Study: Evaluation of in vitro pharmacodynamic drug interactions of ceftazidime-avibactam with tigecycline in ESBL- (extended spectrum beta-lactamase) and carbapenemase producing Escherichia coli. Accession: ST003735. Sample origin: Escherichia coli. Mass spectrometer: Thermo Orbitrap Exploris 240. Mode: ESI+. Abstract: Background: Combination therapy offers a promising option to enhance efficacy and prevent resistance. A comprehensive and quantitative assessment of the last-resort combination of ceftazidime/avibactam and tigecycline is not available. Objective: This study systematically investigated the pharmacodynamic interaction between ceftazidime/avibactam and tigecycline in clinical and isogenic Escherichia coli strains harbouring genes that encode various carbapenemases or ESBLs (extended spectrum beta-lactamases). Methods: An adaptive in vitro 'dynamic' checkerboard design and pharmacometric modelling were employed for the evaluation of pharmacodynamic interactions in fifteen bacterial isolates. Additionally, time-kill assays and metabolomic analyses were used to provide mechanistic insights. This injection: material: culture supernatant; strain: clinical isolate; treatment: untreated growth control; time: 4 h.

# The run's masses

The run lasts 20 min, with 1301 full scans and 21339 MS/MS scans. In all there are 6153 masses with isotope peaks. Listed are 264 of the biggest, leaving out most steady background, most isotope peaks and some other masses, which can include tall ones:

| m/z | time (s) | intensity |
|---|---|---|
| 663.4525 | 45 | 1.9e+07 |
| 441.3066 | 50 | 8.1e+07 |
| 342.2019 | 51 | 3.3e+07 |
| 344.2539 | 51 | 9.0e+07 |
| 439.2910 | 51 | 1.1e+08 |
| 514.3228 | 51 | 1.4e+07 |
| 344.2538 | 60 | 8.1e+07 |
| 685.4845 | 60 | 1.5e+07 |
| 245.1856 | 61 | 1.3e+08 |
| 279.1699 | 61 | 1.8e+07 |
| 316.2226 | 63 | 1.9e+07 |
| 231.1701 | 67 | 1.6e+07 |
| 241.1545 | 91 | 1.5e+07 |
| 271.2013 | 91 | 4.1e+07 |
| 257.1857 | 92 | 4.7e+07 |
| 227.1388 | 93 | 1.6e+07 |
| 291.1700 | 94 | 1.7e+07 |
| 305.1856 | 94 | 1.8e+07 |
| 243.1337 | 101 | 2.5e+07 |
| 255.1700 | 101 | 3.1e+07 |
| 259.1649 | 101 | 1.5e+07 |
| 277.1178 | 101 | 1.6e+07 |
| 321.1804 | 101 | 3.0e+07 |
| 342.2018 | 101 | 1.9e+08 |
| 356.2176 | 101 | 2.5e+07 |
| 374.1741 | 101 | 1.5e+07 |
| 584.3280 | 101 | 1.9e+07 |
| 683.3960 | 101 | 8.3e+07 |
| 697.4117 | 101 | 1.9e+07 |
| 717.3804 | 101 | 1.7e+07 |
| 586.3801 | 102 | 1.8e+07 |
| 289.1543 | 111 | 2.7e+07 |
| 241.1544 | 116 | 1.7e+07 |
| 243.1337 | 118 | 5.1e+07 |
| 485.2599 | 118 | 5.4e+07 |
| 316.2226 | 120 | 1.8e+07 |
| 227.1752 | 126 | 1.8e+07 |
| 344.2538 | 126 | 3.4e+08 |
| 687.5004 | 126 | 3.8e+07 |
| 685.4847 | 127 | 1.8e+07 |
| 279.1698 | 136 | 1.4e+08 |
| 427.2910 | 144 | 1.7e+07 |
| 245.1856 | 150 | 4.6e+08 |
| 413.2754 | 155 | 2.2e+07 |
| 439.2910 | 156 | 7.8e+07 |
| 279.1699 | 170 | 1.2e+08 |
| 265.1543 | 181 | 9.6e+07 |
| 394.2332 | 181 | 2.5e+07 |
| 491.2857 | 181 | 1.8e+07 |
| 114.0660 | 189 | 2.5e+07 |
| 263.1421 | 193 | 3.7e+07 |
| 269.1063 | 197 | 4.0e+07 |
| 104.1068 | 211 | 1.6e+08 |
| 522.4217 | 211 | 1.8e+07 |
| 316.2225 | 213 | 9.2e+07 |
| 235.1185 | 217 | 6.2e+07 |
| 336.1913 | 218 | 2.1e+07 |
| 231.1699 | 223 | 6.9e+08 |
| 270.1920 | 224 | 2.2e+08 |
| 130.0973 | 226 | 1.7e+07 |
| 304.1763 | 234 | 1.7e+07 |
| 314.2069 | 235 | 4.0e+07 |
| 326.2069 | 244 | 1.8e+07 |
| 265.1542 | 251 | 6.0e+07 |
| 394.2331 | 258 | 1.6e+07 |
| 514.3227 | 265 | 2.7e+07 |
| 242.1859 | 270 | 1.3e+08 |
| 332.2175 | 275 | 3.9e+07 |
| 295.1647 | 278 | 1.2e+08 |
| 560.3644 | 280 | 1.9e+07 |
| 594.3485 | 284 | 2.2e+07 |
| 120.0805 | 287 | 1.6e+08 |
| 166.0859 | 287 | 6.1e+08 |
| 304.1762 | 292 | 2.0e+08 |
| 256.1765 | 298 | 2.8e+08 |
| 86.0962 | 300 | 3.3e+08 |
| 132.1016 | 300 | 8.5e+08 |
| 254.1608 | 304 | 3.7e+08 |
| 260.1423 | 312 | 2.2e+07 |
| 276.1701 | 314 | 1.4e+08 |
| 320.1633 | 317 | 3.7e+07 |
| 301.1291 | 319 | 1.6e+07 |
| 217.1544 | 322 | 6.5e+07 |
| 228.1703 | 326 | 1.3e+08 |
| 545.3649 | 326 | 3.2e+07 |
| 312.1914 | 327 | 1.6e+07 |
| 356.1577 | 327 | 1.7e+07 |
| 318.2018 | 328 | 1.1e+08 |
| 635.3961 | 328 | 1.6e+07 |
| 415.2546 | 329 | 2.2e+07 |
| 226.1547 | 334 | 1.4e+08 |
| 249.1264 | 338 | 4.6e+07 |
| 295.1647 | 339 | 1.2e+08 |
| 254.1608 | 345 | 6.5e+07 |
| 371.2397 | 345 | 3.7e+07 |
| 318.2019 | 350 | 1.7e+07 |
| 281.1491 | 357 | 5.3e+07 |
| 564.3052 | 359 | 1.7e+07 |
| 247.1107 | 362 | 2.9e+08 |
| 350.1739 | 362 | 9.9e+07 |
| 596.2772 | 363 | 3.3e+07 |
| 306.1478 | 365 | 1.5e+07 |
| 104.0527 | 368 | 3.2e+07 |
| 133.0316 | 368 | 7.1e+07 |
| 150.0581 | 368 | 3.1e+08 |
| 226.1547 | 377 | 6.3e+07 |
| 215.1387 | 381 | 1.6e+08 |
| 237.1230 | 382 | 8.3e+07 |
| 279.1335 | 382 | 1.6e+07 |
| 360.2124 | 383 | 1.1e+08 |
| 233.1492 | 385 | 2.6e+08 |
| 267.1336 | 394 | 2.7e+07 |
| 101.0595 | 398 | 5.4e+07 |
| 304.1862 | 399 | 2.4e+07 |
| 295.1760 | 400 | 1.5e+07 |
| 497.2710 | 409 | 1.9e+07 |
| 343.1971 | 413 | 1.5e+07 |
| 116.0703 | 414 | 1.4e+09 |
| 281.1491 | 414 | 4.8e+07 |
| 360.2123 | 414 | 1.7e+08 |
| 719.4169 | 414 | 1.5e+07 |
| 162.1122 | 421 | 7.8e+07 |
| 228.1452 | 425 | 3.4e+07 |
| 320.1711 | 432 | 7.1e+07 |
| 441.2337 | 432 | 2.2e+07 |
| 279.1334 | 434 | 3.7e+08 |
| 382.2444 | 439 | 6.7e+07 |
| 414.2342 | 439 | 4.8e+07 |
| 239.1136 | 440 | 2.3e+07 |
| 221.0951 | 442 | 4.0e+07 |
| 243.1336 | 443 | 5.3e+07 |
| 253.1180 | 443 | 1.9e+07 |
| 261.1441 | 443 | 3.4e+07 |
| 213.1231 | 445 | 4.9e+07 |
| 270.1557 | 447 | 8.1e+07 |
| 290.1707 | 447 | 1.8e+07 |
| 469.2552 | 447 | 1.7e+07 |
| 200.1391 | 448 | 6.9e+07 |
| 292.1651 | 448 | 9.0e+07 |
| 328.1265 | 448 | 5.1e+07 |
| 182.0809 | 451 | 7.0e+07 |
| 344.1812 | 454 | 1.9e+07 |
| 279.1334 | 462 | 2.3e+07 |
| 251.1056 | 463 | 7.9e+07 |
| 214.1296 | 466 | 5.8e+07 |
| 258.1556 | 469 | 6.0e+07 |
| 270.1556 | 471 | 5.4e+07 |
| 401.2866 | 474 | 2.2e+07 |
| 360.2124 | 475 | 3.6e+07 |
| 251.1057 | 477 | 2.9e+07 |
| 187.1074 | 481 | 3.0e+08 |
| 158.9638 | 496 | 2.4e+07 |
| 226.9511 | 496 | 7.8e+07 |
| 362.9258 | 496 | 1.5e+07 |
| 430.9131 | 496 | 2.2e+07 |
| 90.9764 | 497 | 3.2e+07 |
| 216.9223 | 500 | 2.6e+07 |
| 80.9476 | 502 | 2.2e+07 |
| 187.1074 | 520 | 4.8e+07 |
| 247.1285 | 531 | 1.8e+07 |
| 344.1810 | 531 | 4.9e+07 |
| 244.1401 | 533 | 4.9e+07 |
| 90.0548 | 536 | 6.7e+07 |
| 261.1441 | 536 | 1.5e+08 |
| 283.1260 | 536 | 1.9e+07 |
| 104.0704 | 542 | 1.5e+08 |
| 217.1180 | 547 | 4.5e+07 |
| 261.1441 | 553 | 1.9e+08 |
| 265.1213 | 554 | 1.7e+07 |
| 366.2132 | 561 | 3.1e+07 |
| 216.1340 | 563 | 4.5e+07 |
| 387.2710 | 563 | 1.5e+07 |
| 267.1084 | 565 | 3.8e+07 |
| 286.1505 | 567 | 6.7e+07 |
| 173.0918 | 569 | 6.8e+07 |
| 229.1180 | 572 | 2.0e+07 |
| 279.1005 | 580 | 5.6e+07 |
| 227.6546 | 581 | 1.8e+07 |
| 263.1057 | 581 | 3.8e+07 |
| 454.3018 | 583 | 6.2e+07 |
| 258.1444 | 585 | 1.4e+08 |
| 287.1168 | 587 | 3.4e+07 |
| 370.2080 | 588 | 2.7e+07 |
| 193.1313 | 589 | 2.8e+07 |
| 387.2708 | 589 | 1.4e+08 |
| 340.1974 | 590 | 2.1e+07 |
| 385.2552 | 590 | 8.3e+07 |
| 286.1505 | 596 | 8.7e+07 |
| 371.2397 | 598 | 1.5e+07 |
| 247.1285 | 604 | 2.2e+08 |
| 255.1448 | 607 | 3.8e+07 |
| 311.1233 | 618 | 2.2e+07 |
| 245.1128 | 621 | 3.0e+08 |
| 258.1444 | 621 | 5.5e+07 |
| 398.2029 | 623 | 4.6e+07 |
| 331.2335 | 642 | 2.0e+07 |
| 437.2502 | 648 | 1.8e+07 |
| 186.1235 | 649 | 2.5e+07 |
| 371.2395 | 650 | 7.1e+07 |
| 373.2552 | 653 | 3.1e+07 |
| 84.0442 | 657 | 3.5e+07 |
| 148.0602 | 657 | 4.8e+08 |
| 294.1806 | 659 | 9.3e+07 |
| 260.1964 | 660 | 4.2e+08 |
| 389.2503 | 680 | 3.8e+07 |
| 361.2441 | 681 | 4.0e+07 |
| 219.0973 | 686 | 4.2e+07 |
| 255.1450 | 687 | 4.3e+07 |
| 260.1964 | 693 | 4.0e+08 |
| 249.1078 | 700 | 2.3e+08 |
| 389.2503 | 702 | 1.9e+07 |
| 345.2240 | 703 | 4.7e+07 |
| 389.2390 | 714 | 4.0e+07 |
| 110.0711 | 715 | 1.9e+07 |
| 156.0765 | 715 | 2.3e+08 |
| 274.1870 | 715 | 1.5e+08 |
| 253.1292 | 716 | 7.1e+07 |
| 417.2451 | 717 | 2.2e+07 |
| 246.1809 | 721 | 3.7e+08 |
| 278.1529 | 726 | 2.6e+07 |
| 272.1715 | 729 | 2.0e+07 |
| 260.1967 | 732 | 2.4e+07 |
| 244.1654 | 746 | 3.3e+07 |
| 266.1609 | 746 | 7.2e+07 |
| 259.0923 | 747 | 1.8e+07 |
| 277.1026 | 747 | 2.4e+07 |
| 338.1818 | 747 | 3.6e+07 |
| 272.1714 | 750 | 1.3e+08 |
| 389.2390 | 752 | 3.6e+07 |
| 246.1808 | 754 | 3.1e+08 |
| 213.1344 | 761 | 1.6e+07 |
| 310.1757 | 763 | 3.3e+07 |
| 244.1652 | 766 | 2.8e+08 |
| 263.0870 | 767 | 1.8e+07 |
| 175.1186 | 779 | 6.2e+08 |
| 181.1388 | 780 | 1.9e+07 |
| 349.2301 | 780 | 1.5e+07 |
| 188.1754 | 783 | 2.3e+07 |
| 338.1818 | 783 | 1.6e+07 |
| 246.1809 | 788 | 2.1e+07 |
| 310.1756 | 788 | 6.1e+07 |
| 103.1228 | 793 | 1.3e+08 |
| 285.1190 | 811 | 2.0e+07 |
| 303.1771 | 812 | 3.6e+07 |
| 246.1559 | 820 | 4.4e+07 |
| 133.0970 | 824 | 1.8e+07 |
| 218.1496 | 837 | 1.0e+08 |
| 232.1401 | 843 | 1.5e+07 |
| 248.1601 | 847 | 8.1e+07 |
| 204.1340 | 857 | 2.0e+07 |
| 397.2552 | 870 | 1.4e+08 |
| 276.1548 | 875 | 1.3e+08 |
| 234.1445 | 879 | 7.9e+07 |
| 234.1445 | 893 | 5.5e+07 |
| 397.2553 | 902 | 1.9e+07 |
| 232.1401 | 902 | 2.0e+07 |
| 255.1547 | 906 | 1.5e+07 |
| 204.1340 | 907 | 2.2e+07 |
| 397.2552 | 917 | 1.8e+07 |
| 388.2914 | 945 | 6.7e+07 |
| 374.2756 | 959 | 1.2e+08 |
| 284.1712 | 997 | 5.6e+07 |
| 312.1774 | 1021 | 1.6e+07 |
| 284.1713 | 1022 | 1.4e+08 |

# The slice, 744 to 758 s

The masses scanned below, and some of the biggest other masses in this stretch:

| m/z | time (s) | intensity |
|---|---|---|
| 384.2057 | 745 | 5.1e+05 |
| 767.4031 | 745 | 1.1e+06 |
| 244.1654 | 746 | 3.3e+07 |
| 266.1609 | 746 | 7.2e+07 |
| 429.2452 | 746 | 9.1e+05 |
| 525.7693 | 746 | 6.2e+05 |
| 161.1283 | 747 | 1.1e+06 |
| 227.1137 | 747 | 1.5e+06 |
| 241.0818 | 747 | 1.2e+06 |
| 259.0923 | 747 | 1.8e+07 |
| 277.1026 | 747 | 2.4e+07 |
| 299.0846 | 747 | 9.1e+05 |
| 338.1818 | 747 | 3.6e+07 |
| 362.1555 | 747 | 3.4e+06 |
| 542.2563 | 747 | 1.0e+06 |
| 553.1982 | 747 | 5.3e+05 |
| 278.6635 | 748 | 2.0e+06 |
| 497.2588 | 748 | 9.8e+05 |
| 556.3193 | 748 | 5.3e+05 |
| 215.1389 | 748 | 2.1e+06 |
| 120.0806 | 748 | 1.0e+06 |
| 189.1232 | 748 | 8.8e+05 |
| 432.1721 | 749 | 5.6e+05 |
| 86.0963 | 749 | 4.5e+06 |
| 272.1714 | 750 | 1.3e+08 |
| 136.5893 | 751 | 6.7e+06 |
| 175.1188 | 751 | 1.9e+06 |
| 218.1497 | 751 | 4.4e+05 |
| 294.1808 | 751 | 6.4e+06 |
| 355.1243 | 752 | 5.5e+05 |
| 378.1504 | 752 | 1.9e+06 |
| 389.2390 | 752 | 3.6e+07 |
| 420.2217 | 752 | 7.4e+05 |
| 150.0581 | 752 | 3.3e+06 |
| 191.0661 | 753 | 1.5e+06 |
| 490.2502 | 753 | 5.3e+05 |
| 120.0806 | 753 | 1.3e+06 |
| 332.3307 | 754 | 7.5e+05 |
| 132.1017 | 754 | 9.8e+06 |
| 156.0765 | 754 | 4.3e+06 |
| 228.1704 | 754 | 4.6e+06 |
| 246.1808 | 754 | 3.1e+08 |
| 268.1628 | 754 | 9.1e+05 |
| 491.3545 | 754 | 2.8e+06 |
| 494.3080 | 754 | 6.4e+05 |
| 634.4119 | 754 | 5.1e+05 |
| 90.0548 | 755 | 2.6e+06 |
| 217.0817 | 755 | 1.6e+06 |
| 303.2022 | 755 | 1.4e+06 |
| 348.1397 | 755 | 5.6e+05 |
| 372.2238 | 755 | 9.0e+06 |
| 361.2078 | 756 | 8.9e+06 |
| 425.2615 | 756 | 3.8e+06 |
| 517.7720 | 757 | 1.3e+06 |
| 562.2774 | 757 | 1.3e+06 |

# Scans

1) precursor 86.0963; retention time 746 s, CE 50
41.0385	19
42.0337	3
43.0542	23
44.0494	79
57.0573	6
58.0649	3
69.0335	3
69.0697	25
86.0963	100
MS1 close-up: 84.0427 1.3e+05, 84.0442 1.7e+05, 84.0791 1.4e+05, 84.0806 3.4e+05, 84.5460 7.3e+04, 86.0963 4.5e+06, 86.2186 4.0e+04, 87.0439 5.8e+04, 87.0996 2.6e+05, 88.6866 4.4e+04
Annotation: Ion formula C5H12N+; adduct and structure open.
Peak formulas, by exact mass:
- 86.0963: precursor
- 69.0697: C5H9+
- 44.0494: C2H6N+
- 43.0542: C3H7+
- 42.0337: C2H4N+
- 41.0385: C3H5+

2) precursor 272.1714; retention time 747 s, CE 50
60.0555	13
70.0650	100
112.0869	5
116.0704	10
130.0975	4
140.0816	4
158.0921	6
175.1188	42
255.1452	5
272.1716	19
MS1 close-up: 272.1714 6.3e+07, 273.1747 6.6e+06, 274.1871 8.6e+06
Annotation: Ion C11H22N5O3+, likely [M+H]+ of C11H21N5O3; structure open. Class: Carboxylic acids and derivatives.
Peak formulas, by exact mass:
- 272.1716: precursor
- 255.1452: C11H19N4O3+
- 175.1188: C6H15N4O2+
- 158.0921: C6H12N3O2+
- 140.0816: C6H10N3O+
- 116.0704: C5H10NO2+
- 112.0869: C5H10N3+
- 70.0650: C4H8N+
Possible structures for C11H21N5O3 [M+H]+ (probability):
- NC(N)=NCCCC(N)C(=O)N1CCCC1C(=O)O: 40%
- Prolylarginine, N=C(N)NCCCC(NC(=O)C1CCCN1)C(=O)O: 7%
- none of these: 53%

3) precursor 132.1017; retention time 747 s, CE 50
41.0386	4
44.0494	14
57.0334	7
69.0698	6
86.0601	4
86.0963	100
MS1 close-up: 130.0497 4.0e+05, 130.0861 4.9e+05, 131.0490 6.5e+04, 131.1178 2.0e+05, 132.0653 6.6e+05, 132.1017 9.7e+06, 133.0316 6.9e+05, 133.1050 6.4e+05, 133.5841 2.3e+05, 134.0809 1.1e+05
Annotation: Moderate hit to Leucine, CC(C)CC(N)C(=O)O; C6H13NO2 as [M+H]+. The formula is firmer than the structure. The spectrum does not separate it from Norleucine (CCCCC(N)C(=O)O). Class: Organic acids and derivatives / Carboxylic acids and derivatives.
Peak formulas, by exact mass:
- 86.0963: C5H12N+
- 69.0698: C5H9+
- 44.0494: C2H6N+
- 41.0386: C3H5+

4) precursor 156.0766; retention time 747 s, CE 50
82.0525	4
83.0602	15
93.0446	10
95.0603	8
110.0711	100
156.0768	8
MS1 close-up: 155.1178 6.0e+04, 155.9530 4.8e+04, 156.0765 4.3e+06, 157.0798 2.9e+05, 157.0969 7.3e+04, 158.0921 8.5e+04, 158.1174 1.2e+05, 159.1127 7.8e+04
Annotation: Level 2: histidine | C6H9N3O2 | [M+H]+ | c1nc[nH]c1CC(N)C(=O)O Stereochemistry is not determined. Belongs to Organic acids and derivatives / Carboxylic acids and derivatives.
Peak formulas, by exact mass:
- 156.0768: precursor
- 110.0711: C5H8N3+ histidine immonium
- 95.0603: C5H7N2+
- 93.0446: C5H5N2+
- 83.0602: C4H7N2+ (piece *Cc1cnc[nH]1)

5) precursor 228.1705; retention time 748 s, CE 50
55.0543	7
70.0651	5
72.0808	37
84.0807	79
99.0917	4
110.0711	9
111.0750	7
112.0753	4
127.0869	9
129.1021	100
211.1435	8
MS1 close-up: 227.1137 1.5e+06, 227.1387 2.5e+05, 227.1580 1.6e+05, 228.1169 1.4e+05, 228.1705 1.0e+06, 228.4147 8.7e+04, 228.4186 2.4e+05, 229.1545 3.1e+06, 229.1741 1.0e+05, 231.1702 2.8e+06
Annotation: Ion formula C11H22N3O2+; adduct and structure open. Class: Carboxylic acids and derivatives.
Peak formulas, by exact mass:
- 211.1435: C11H19N2O2+
- 129.1021: C6H13N2O+
- 127.0869: C6H11N2O+
- 110.0711: C5H8N3+
- 84.0807: C5H10N+
- 72.0808: C4H10N+
- 70.0651: C4H8N+
- 55.0543: C4H7+

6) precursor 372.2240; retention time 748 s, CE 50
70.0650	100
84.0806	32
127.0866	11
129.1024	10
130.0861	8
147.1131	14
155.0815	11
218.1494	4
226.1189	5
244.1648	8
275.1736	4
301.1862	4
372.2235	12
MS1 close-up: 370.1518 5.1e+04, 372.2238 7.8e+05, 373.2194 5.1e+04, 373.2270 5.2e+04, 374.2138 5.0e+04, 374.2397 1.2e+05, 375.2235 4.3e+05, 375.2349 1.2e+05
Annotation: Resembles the [M+H]+ spectrum of alanylprolyllysine (CC(N)C(=O)N1CCCC1C(=O)NC(CCCCN)C(=O)O, m/z 315.2027); the precursor differs by +C2H3NO. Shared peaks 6, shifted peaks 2. Ion C16H30N5O5+, neutral C16H29N5O5. The link is tentative.
Peak formulas, by exact mass:
- 372.2235: precursor
- 301.1862: C13H25N4O4+
- 244.1648: C11H22N3O3+
- 226.1189: C10H16N3O3+
- 155.0815: C7H11N2O2+
- 147.1131: C6H15N2O2+
- 130.0861: C6H12NO2+
- 129.1024: C6H13N2O+
- 127.0866: C6H11N2O+
- 84.0806: C5H10N+
- 70.0650: C4H8N+

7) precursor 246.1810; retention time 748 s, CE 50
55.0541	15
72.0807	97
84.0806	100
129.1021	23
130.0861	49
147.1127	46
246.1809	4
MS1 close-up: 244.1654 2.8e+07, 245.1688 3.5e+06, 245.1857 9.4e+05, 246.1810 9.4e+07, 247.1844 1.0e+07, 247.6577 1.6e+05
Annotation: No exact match. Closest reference: Lysyl-Isoleucine, CCC(C)C(NC(=O)C(N)CCCCN)C(=O)O ([M+H]+ 260.1969), shifted by -14.0157 (-CH2). (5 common, 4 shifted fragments) So [M+H]+ of C11H23N3O3. Reads as one CH2 fewer (demethylated form or lower homolog). The scaffold is a hypothesis.
Peak formulas, by exact mass:
- 246.1809: precursor
- 147.1127: C6H15N2O2+
- 130.0861: C6H12NO2+
- 129.1021: C6H13N2O+
- 84.0806: C5H10N+
- 72.0807: C4H10N+
- 55.0541: C4H7+

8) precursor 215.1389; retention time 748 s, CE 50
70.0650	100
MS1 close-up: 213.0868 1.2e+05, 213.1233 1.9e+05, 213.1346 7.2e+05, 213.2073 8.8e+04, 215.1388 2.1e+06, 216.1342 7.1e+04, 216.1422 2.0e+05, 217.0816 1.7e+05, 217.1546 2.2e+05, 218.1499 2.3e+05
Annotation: Ion formula C10H19N2O3+; adduct and structure open. Class: Carboxylic acids and derivatives. Possibly formed in the source.
Peak formulas, by exact mass:
- 70.0650: C4H8N+

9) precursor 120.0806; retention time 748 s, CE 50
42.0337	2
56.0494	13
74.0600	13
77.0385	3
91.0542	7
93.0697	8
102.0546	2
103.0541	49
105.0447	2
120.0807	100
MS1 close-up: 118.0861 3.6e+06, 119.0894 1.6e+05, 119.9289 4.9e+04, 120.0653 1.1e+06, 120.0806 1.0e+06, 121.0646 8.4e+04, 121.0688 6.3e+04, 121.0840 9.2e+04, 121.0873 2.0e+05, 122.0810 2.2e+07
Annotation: Ion formula C8H10N+; adduct and structure open. Possibly formed in the source.
Peak formulas, by exact mass:
- 120.0807: precursor
- 103.0541: C8H7+
- 93.0697: C7H9+
- 91.0542: C7H7+
- 77.0385: C6H5+
- 56.0494: C3H6N+
- 42.0337: C2H4N+

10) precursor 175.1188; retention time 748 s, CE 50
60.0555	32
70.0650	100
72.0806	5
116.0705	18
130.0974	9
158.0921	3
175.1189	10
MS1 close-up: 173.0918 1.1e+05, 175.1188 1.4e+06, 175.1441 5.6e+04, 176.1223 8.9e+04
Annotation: Comes out with scan 2, which has this ion among its fragments, so it may be a piece broken off in the ion source. Without that clue: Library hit: Arginine; C6H14N4O2; [M+H]+; C(CCC(N)C(=O)O)NC(=N)N. (Organic acids and derivatives / Carboxylic acids and derivatives).
Peak formulas, by exact mass:
- 175.1189: precursor
- 158.0921: C6H12N3O2+
- 130.0974: C5H12N3O+
- 116.0705: C5H10NO2+ (piece *CCCC(N)C(=O)O)
- 72.0806: C4H10N+
- 70.0650: C4H8N+

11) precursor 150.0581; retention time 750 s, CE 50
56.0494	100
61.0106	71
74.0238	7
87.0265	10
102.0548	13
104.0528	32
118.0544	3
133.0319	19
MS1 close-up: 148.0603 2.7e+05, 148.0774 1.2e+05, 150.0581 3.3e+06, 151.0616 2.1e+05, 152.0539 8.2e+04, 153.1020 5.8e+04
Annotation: Neutral formula C5H11NO2S ([M+H]+); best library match Methionine, SMILES CSCCC(N)C(=O)O.
Peak formulas, by exact mass:
- 133.0319: C5H9O2S+
- 104.0528: C4H10NS+
- 102.0548: C4H8NO2+
- 87.0265: C4H7S+
- 74.0238: C2H4NO2+
- 61.0106: C2H5S+
- 56.0494: C3H6N+

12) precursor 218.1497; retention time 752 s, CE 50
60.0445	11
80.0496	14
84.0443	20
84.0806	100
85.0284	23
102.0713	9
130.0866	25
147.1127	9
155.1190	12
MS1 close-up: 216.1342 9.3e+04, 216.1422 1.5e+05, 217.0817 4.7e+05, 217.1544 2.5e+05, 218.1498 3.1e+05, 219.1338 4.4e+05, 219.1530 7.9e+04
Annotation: By mass alone: 147.1127 C6H15N2O2+, 130.0866 C6H12NO2+, 85.0284 C4H5O2+, 84.0806 C5H10N+, 84.0443 C4H6NO+, 80.0496 C5H6N+, 60.0445 C2H6NO+. Formula: undetermined. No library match.

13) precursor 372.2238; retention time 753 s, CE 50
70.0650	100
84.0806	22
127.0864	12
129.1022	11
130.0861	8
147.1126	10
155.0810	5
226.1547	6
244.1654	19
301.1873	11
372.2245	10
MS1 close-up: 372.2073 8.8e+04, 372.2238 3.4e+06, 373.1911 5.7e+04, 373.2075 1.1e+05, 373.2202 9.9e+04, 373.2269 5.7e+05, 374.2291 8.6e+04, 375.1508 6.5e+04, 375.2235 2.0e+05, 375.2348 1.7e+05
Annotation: Ion C16H30N5O5+, likely [M+H]+ of C16H29N5O5; structure open.
Peak formulas, by exact mass:
- 372.2245: precursor
- 301.1873: C13H25N4O4+
- 244.1654: C11H22N3O3+
- 226.1547: C11H20N3O2+
- 155.0810: C7H11N2O2+
- 147.1126: C6H15N2O2+
- 130.0861: C6H12NO2+
- 129.1022: C6H13N2O+
- 127.0864: C6H11N2O+
- 84.0806: C5H10N+
- 70.0650: C4H8N+
Possible structures for C16H29N5O5 [M+H]+ (probability):
- CC(N)C(=O)NCC(=O)N1CCCC1C(=O)NC(CCCCN)C(=O)O (in silico): 23%
- none of these: 77%

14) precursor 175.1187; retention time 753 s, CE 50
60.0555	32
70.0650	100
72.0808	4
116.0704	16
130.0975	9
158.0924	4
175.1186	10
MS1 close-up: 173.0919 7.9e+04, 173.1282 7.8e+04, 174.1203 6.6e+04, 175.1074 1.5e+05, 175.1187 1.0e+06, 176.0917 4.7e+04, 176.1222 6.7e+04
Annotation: Appears at about the same time as scan 2, whose fragments include this mass, so it may be a piece broken off in the ion source. Without that clue: [M+H]+ of Arginine (C6H14N4O2); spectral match. N=C(N)NCCCC(N)C(=O)O. (Organic acids and derivatives / Carboxylic acids and derivatives).
Peak formulas, by exact mass:
- 175.1186: precursor
- 158.0924: C6H12N3O2+
- 130.0975: C5H12N3O+
- 116.0704: C5H10NO2+ (piece *CCCC(N)C(=O)O)
- 72.0808: C4H10N+
- 70.0650: C4H8N+

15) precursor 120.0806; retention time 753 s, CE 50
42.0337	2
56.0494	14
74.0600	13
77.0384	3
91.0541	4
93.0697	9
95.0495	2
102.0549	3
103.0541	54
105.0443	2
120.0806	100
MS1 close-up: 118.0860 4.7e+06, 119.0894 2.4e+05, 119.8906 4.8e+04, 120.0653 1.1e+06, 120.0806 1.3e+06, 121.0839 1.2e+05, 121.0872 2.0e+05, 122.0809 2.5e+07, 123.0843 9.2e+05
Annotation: Ion formula C8H10N+; adduct and structure open. Possibly formed in the source.
Peak formulas, by exact mass:
- 120.0806: precursor
- 103.0541: C8H7+
- 93.0697: C7H9+
- 91.0541: C7H7+
- 77.0384: C6H5+
- 56.0494: C3H6N+

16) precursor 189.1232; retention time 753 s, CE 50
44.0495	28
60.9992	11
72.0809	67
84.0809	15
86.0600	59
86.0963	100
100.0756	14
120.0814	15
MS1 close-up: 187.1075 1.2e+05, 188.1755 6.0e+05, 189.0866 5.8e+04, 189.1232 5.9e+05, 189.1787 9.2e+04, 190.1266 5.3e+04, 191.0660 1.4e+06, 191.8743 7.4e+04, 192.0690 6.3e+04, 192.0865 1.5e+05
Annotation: Ion formula C8H17N2O3+; adduct and structure open. Class: Carboxylic acids and derivatives. Possibly formed in the source.
Peak formulas, by exact mass:
- 100.0756: C5H10NO+
- 86.0963: C5H12N+
- 86.0600: C4H8NO+
- 84.0809: C5H10N+
- 72.0809: C4H10N+
- 44.0495: C2H6N+

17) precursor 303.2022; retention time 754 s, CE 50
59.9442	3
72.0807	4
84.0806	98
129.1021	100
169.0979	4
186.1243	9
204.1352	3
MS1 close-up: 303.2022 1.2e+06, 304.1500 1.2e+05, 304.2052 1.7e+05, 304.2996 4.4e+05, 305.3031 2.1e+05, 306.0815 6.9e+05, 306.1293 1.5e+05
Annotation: Ion C13H27N4O4+, likely [M+H]+ of C13H26N4O4; structure open.
Peak formulas, by exact mass:
- 186.1243: C8H16N3O2+
- 169.0979: C8H13N2O2+
- 129.1021: C6H13N2O+
- 84.0806: C5H10N+
- 72.0807: C4H10N+
Possible structures for C13H26N4O4 [M+H]+ (probability):
- Lys-Val-Gly, CC(C)C(NC(=O)C(N)CCCCN)C(=O)NCC(=O)O: 10%
- glycylvalyllysine, CC(C)C(NC(=O)CN)C(=O)NC(CCCCN)C(=O)O: 9%
- none of these: 81%

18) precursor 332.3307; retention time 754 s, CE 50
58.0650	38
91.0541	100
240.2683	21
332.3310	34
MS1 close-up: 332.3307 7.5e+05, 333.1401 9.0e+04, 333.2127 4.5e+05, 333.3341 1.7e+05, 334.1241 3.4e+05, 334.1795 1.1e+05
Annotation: Benzyl-dimethyl-tetradecylammonium, CCCCCCCCCCCCCC[N+](C)(C)Cc1ccccc1 or a close isomer (C23H42N, [M]+). Class: Benzene and substituted derivatives.
Peak formulas, by exact mass:
- 332.3310: precursor
- 240.2683: C16H34N+
- 91.0541: C7H7+
- 58.0650: C3H8N+

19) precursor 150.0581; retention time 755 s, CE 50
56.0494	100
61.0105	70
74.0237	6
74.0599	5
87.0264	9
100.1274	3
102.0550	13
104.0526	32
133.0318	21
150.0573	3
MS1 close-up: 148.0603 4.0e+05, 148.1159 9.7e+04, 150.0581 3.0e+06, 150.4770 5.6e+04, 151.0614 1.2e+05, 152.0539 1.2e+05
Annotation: Methionine, C5H11NO2S, [M+H]+, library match (level 2). SMILES CSCCC(N)C(=O)O.
Peak formulas, by exact mass:
- 150.0573: precursor
- 133.0318: C5H9O2S+
- 104.0526: C4H10NS+
- 102.0550: C4H8NO2+
- 87.0264: C4H7S+
- 74.0599: C3H8NO+
- 74.0237: C2H4NO2+
- 61.0105: C2H5S+
- 56.0494: C3H6N+

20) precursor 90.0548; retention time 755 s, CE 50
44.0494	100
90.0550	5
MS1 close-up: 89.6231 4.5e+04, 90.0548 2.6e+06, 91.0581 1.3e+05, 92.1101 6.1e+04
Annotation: Ion formula C3H8NO2+; adduct and structure open.
Peak formulas, by exact mass:
- 90.0550: precursor
- 44.0494: C2H6N+
Possible structures for C3H7NO2 [M+H]+ (probability):
- Alanine, CC(N)C(=O)O: 5%
- Sarcosine, CNCC(=O)O: 4%
- beta-Alanine, NCCC(=O)O: 3%
- none of these: 88%

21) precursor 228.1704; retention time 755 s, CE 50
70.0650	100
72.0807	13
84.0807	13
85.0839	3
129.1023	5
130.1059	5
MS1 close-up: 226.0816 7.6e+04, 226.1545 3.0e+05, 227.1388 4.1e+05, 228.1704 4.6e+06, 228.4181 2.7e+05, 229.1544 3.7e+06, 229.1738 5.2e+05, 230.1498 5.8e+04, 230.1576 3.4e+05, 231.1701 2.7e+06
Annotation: Elutes with scan 7, and together they fit one molecule, C11H23N3O3, as [M+H]+ there and [M+H-H2O]+ here. The ion is then C11H22N3O2+.
Peak formulas, by exact mass:
- 129.1023: C6H13N2O+
- 84.0807: C5H10N+
- 72.0807: C4H10N+
- 70.0650: C4H8N+

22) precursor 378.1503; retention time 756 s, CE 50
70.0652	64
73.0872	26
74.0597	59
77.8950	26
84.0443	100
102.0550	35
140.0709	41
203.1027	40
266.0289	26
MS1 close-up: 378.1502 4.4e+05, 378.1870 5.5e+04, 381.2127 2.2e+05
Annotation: Ion C14H24N3O9+, likely [M+H]+ of C14H23N3O9; structure open.
Peak formulas, by exact mass:
- 203.1027: C8H15N2O4+
- 140.0709: C7H10NO2+
- 102.0550: C4H8NO2+
- 84.0443: C4H6NO+
- 74.0597: C3H8NO+
- 70.0652: C4H8N+
Possible structures for C14H23N3O9 [M+H]+ (probability):
- Thr-Glu-Glu, CC(O)C(N)C(=O)NC(CCC(=O)O)C(=O)NC(CCC(=O)O)C(=O)O: 52%
- none of these: 48%

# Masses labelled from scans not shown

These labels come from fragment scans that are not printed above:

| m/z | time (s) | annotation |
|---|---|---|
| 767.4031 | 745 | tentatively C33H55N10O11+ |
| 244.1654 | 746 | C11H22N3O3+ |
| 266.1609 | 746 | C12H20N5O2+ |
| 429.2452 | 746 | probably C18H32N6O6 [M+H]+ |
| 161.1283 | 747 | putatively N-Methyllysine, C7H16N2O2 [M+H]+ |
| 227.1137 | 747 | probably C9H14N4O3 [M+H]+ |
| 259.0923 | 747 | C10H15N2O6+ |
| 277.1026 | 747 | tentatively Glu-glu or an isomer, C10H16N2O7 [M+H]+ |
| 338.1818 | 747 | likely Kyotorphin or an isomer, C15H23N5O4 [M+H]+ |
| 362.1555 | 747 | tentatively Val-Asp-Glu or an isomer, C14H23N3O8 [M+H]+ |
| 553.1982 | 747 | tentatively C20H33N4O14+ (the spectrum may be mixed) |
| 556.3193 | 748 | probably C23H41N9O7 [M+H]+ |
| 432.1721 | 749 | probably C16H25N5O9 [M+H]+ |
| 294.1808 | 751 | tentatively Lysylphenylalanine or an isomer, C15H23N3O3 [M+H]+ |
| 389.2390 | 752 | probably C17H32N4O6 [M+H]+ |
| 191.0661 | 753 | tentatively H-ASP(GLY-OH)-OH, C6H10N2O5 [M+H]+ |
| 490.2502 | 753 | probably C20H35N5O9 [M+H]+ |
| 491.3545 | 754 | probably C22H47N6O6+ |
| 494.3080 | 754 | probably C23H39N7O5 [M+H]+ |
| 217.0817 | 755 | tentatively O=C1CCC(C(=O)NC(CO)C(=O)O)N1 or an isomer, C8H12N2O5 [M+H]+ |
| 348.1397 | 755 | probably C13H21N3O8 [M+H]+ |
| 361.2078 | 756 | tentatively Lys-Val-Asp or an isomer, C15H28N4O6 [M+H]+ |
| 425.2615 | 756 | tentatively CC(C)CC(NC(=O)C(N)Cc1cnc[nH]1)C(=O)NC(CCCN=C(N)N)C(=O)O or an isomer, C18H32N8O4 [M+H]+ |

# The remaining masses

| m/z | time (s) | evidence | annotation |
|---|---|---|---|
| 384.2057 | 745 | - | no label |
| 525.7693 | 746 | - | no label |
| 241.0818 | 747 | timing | probably [M+H-2H2O]+ of the molecule that gives 277.1026 (tentatively Glu-glu or an isomer) |
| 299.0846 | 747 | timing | probably [M+Na]+ of the molecule that gives 277.1026 (tentatively Glu-glu or an isomer) |
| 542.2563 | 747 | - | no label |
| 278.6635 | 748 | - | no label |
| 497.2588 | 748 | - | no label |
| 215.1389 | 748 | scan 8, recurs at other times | C10H19N2O3+ (perhaps background, or a peak's tail) |
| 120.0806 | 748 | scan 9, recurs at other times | C8H10N+ (perhaps background, or a peak's tail) |
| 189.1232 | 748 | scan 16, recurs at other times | C8H17N2O3+ (perhaps background, or a peak's tail) |
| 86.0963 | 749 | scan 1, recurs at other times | C5H12N+ (perhaps background, or a peak's tail) |
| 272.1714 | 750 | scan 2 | probably C11H21N5O3 [M+H]+ |
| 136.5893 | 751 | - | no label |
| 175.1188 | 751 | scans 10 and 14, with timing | putatively Arginine, C6H14N4O2 [M+H]+, though it may just be an in-source fragment of the molecule that gives 272.1714 (C11H21N5O3) |
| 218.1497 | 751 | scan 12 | no label |
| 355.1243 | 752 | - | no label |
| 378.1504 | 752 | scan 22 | probably C14H23N3O9 [M+H]+ |
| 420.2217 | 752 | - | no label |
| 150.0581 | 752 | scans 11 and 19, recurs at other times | putatively Methionine, C5H11NO2S [M+H]+ (perhaps background, or a peak's tail) |
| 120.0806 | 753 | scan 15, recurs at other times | C8H10N+ (perhaps background, or a peak's tail) |
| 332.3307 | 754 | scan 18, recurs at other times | Benzyl-dimethyl-tetradecylammonium or an isomer, C23H42N [M]+, usually a lab contaminant (perhaps background, or a peak's tail) |
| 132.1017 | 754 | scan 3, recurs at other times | tentatively Leucine or an isomer, C6H13NO2 [M+H]+ (perhaps background, or a peak's tail) |
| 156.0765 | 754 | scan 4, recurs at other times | putatively histidine, C6H9N3O2 [M+H]+ (perhaps background, or a peak's tail) |
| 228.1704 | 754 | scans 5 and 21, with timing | probably [M+H-H2O]+ of the molecule that gives 246.1808 (C11H23N3O3) |
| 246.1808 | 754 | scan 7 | probably C11H23N3O3 [M+H]+ |
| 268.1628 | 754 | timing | probably [M+Na]+ of the molecule that gives 246.1808 (C11H23N3O3) |
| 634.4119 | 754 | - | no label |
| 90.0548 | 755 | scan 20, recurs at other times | C3H8NO2+ (perhaps background, or a peak's tail) |
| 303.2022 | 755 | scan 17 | probably C13H26N4O4 [M+H]+ |
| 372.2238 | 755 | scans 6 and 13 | probably C16H29N5O5 [M+H]+ |
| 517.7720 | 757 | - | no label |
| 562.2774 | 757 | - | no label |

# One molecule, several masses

- At 747 s, 3 masses probably come from one molecule, tentatively Glu-glu or an isomer (C10H16N2O7): 277.1026 [M+H]+, 299.0846 [M+Na]+ and 241.0818 [M+H-2H2O]+.
- At 754 s, 3 masses probably come from one molecule, C11H23N3O3: 246.1808 [M+H]+, 268.1628 [M+Na]+ and 228.1704 [M+H-H2O]+.